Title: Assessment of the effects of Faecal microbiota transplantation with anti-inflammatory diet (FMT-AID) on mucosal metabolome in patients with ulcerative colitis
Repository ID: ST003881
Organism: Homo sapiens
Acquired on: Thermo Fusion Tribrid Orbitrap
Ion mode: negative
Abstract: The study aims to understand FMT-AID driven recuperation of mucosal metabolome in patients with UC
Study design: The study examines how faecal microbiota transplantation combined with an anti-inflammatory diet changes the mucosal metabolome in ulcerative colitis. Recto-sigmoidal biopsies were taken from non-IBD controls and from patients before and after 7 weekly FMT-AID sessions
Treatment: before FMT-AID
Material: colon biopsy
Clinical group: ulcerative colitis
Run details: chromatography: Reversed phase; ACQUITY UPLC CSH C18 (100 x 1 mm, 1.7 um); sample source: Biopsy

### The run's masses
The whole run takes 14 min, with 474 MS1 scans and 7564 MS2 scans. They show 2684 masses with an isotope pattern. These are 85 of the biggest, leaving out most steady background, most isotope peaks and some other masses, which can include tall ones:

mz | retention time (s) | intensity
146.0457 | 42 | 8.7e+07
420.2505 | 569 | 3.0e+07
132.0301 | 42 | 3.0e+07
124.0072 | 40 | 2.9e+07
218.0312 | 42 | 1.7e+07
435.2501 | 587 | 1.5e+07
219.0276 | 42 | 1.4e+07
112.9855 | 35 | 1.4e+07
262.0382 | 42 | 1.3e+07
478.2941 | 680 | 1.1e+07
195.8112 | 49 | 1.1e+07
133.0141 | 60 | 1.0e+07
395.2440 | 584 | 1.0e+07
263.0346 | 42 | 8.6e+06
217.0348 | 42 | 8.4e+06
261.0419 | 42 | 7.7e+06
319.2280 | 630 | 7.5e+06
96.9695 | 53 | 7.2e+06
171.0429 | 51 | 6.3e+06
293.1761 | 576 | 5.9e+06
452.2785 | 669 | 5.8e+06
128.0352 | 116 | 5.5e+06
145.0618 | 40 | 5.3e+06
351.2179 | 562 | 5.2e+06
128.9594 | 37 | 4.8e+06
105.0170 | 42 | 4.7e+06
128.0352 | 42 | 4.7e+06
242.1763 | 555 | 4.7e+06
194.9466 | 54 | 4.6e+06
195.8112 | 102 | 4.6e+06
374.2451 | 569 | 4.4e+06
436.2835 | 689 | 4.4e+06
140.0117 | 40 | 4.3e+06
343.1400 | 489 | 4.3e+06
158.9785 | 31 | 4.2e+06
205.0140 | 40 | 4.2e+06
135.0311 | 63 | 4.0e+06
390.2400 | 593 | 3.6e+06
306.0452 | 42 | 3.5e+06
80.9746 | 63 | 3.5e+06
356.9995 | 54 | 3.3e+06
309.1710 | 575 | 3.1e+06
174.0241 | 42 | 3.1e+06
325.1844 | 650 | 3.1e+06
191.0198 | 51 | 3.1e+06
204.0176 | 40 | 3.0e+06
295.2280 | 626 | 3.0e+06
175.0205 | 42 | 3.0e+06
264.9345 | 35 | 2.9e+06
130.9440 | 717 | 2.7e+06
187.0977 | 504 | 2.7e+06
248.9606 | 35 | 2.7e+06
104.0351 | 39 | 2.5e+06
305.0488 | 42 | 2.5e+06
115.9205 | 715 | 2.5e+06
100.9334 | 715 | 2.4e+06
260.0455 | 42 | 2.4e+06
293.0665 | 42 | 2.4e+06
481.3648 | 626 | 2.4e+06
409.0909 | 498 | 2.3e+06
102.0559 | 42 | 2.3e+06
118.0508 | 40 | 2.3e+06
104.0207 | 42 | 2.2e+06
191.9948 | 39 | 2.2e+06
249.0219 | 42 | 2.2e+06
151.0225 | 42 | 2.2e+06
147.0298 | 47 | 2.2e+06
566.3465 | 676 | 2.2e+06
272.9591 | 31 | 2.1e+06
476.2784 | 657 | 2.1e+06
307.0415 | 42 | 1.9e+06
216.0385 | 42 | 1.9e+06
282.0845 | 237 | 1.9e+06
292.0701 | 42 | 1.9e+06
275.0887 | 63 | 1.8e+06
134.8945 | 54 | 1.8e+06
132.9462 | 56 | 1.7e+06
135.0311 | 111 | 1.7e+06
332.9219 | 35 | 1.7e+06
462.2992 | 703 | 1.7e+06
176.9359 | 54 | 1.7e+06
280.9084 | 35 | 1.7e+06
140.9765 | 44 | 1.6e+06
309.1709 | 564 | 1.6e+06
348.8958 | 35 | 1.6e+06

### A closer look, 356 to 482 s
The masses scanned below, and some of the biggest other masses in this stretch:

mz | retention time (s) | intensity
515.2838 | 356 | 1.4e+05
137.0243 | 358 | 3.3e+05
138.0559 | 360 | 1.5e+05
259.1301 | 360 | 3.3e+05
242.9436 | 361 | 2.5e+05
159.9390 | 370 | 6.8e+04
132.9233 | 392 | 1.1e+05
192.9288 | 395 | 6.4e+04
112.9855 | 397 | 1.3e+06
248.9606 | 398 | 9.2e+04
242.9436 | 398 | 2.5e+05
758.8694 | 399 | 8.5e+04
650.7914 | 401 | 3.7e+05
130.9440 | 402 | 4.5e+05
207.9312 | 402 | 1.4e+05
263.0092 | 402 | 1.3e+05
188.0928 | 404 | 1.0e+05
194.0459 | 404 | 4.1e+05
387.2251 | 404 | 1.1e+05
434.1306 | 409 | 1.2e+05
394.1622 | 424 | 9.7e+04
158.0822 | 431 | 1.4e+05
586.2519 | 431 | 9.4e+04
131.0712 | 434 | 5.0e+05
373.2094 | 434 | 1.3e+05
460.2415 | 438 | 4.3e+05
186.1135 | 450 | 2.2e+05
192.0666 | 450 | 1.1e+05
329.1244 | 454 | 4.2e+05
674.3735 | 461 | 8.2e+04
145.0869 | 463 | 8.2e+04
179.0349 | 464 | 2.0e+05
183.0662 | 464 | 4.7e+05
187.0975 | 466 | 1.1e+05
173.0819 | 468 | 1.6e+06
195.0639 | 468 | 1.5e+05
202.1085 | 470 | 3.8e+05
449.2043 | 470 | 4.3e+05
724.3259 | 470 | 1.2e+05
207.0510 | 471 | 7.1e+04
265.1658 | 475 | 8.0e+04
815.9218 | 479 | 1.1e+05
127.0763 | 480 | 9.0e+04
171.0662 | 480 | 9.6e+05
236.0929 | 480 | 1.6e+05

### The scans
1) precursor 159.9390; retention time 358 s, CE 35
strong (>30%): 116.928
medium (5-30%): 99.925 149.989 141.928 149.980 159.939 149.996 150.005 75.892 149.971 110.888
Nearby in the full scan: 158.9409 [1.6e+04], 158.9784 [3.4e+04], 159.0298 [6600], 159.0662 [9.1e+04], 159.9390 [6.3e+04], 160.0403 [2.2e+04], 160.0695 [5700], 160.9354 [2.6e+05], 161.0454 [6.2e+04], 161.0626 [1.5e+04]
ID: Likely inorganic or metal-containing ion. Confidence 0.80.

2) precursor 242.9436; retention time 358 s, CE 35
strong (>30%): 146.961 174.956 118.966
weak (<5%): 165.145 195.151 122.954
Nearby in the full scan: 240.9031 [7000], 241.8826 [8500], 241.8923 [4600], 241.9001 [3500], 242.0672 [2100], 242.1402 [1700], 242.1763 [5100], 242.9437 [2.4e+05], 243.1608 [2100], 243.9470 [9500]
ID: Likely inorganic or metal-containing ion. This scan alone may not settle the call. Confidence 0.78.

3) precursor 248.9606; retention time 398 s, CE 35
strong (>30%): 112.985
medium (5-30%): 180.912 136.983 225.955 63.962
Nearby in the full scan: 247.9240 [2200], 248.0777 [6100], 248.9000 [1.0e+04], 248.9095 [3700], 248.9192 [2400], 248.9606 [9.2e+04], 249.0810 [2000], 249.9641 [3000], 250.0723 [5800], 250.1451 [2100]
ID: Likely inorganic or metal-containing ion. This scan alone may not settle the call. Confidence 0.78.

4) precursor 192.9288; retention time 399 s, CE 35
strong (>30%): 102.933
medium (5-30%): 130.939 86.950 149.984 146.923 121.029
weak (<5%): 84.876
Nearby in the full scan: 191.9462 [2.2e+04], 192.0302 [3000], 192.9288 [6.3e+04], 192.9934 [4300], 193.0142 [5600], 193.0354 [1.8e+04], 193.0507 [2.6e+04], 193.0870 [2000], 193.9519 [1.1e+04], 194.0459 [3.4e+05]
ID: Likely inorganic or metal-containing ion. Confidence 0.80.

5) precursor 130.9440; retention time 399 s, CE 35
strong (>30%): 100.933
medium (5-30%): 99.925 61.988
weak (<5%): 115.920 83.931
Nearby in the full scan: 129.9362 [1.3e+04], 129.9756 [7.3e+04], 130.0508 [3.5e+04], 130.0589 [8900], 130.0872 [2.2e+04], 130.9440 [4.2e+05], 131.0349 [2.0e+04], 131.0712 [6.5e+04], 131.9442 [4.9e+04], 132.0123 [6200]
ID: Likely inorganic or metal-containing ion. Confidence 0.80.

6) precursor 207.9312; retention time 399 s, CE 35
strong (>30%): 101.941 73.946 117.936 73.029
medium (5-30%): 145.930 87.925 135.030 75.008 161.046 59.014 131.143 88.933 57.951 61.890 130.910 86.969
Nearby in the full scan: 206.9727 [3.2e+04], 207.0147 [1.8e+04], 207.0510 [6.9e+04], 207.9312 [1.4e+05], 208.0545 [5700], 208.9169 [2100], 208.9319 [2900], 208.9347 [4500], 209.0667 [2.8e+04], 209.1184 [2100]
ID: Likely iron adduct ion: FeC3H4O7-. Confidence 0.71.

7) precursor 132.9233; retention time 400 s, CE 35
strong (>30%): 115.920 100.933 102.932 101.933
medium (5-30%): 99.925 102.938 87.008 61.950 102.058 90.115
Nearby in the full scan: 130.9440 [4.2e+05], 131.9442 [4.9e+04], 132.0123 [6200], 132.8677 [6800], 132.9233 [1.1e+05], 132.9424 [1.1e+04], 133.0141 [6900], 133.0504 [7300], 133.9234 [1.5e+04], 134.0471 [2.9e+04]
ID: Likely inorganic or metal-containing ion. Confidence 0.80.

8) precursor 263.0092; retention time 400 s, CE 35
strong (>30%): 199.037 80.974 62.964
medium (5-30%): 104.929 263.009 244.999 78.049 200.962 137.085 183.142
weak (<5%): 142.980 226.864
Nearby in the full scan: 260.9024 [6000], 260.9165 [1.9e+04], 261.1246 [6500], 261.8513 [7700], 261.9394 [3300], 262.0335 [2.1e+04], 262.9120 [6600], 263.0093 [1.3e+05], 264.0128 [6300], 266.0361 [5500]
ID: Ion formula probably C5H13O8P2-. Confidence 0.89.
Assigned peaks: 80.974: H2O3P-; 244.999: C5H11O7P2- (loss of H2O); 263.009: C5H13O8P2- precursor

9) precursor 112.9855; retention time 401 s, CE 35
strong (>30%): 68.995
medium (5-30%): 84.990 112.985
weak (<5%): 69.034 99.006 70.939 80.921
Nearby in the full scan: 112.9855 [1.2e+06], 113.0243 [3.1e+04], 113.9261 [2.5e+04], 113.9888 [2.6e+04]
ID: Likely Trifluoroacetic acid, O=C(O)C(F)(F)F (C2HF3O2, [M-H]-). Confidence 0.81.
Assigned peaks: 68.995: CF3- (loss of CO2); 84.990: CF3O- (loss of CO); 112.985: C2F3O2- precursor
Possible structures for C2HF3O2 [M-H]- (probability): Trifluoroacetic acid, O=C(O)C(F)(F)F, p=0.81; other, p=0.19

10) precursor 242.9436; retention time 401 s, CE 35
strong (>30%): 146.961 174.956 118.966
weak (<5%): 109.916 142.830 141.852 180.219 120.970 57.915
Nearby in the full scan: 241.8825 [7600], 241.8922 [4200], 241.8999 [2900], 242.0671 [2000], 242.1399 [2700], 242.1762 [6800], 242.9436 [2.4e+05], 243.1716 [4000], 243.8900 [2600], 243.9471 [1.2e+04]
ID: Likely inorganic or metal-containing ion. This scan alone may not settle the call. Confidence 0.78.

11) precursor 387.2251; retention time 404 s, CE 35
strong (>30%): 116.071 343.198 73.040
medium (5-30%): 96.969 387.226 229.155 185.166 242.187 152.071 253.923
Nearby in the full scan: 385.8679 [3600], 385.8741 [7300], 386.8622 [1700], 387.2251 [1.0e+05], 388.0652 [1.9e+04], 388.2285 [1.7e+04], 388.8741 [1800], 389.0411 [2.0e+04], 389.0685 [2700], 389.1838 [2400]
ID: C17H31N4O6-; most likely C17H32N4O6 as [M-H]-. No structure assigned. Confidence 0.99. Class: Polypeptides.
Assigned peaks: 73.040: C2H5N2O-; 116.071: C5H10NO2-; 152.071: C8H10NO2-; 185.166: C10H21N2O-; 229.155: C11H21N2O3-; 242.187: C12H24N3O2-; 343.198: C15H27N4O5- (loss of C2H4O); 387.226: C17H31N4O6- precursor

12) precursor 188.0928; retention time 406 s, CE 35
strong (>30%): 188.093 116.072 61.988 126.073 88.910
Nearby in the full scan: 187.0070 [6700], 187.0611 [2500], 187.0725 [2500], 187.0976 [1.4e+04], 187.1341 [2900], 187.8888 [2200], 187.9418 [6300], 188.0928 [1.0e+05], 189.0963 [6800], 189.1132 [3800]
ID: Ion formula C8H14NO4-; adduct and structure open. Confidence 0.97. Class: Carboxylic acids and derivatives.
Assigned peaks: 116.072: C5H10NO2- (loss of C3H4O2); 188.093: C8H14NO4- precursor

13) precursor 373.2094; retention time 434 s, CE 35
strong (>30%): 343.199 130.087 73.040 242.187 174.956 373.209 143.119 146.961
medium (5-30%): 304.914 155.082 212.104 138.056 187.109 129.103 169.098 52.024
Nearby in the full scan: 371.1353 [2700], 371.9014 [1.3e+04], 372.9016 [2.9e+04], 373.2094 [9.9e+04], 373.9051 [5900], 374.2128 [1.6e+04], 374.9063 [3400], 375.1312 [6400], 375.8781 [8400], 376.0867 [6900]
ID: C16H29N4O6-; most likely C16H30N4O6 as [M-H]-. No structure assigned. Confidence 0.99.
Assigned peaks: 73.040: C2H5N2O-; 129.103: C6H13N2O-; 130.087: C6H12NO2-; 138.056: C7H8NO2-; 143.119: C7H15N2O-; 155.082: C7H11N2O2-; 169.098: C8H13N2O2-; 187.109: C8H15N2O3-; 212.104: C9H14N3O3-; 242.187: C12H24N3O2-; 343.199: C15H27N4O5- (loss of CH2O); 373.209: C16H29N4O6- precursor

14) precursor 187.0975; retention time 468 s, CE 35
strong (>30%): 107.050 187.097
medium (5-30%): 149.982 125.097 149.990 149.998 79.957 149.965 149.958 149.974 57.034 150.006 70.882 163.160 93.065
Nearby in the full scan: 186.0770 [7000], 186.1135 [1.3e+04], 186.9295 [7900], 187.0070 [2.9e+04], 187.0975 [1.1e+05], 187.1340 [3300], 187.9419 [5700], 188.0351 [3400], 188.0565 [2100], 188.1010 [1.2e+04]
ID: Ion formula probably C9H15O4-. Another ion of the same compound would help confirm this. Confidence 0.76.
Assigned peaks: 57.034: C3H5O-; 107.050: C7H7O-; 125.097: C8H13O- (loss of CH2O3); 187.097: C9H15O4- precursor

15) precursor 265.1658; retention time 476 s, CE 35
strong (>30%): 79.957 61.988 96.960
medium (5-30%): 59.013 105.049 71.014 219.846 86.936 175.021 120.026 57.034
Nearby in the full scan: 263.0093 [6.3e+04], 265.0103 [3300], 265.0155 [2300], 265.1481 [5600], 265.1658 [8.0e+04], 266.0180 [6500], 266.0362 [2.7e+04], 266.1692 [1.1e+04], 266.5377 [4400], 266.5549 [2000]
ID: Unassigned.

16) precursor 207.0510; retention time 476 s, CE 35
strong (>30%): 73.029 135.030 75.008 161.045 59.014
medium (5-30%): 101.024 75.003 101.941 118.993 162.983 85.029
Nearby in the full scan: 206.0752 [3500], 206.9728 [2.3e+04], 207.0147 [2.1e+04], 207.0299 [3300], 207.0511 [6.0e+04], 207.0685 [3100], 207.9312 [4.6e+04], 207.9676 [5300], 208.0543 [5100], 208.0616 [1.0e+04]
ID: Ion formula C7H11O7-; adduct and structure open. Confidence 1.00. Class: Organooxygen compounds.
Assigned peaks: 59.014: C2H3O2-; 73.029: C3H5O2-; 75.008: C2H3O3-; 85.029: C4H5O2-; 101.024: C4H5O3-; 135.030: C4H7O5- (loss of C3H4O2); 161.045: C6H9O5- (loss of CH2O2)

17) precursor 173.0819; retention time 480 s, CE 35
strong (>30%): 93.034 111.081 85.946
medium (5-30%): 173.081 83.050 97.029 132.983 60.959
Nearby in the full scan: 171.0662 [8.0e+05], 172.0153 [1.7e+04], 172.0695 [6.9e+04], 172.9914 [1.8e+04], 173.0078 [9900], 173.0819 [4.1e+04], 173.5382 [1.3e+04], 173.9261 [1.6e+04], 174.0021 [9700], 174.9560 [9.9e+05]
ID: Ion formula C8H13O4-; adduct and structure open. Confidence 1.00. Class: Fatty Acyls.
Assigned peaks: 83.050: C5H7O- (loss of C3H6O3); 93.034: C6H5O-; 97.029: C5H5O2- (loss of C3H8O2); 111.081: C7H11O- (loss of CH2O3); 173.081: C8H13O4- precursor

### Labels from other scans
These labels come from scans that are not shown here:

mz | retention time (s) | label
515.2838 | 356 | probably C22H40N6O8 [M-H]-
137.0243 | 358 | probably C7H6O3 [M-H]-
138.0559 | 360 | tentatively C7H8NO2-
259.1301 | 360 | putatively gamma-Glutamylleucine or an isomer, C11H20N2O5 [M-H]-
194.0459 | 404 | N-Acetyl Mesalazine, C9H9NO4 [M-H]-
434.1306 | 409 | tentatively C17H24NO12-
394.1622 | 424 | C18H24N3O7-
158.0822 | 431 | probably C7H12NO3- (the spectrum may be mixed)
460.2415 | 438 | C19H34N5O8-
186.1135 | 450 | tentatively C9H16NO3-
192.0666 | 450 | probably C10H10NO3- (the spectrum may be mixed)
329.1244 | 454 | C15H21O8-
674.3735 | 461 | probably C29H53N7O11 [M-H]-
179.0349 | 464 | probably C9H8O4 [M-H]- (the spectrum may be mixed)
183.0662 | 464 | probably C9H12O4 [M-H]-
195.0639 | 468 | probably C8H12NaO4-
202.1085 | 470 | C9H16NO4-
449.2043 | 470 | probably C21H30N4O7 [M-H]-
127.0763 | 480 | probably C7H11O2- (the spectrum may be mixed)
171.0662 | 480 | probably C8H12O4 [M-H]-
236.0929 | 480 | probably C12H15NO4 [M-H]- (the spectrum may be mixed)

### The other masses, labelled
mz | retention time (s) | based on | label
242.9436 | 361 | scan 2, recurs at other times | probably an inorganic or metal-containing ion (perhaps background, or a peak's tail)
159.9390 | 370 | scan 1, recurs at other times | probably an inorganic or metal-containing ion (perhaps background, or a peak's tail)
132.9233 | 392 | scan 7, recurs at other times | probably an inorganic or metal-containing ion (perhaps background, or a peak's tail)
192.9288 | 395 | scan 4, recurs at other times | probably an inorganic or metal-containing ion (perhaps background, or a peak's tail)
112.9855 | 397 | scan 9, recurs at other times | likely Trifluoroacetic acid, C2HF3O2 [M-H]-, usually a lab contaminant (perhaps background, or a peak's tail)
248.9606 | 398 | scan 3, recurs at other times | probably an inorganic or metal-containing ion (perhaps background, or a peak's tail)
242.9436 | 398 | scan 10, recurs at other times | probably an inorganic or metal-containing ion (perhaps background, or a peak's tail)
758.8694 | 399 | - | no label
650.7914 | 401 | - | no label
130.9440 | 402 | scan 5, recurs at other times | probably an inorganic or metal-containing ion (perhaps background, or a peak's tail)
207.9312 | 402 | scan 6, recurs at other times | probably an iron adduct ion (perhaps background, or a peak's tail)
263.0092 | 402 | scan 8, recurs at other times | tentatively C5H13O8P2- (perhaps background, or a peak's tail)
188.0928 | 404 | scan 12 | C8H14NO4-
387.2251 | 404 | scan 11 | probably C17H32N4O6 [M-H]-
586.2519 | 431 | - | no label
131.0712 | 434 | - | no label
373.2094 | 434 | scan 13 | probably C16H30N4O6 [M-H]-
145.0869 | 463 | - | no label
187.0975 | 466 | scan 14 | tentatively C9H15O4-
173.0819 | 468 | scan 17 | C8H13O4-
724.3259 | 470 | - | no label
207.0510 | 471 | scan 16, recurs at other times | C7H11O7- (perhaps background, or a peak's tail)
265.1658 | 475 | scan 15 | no label
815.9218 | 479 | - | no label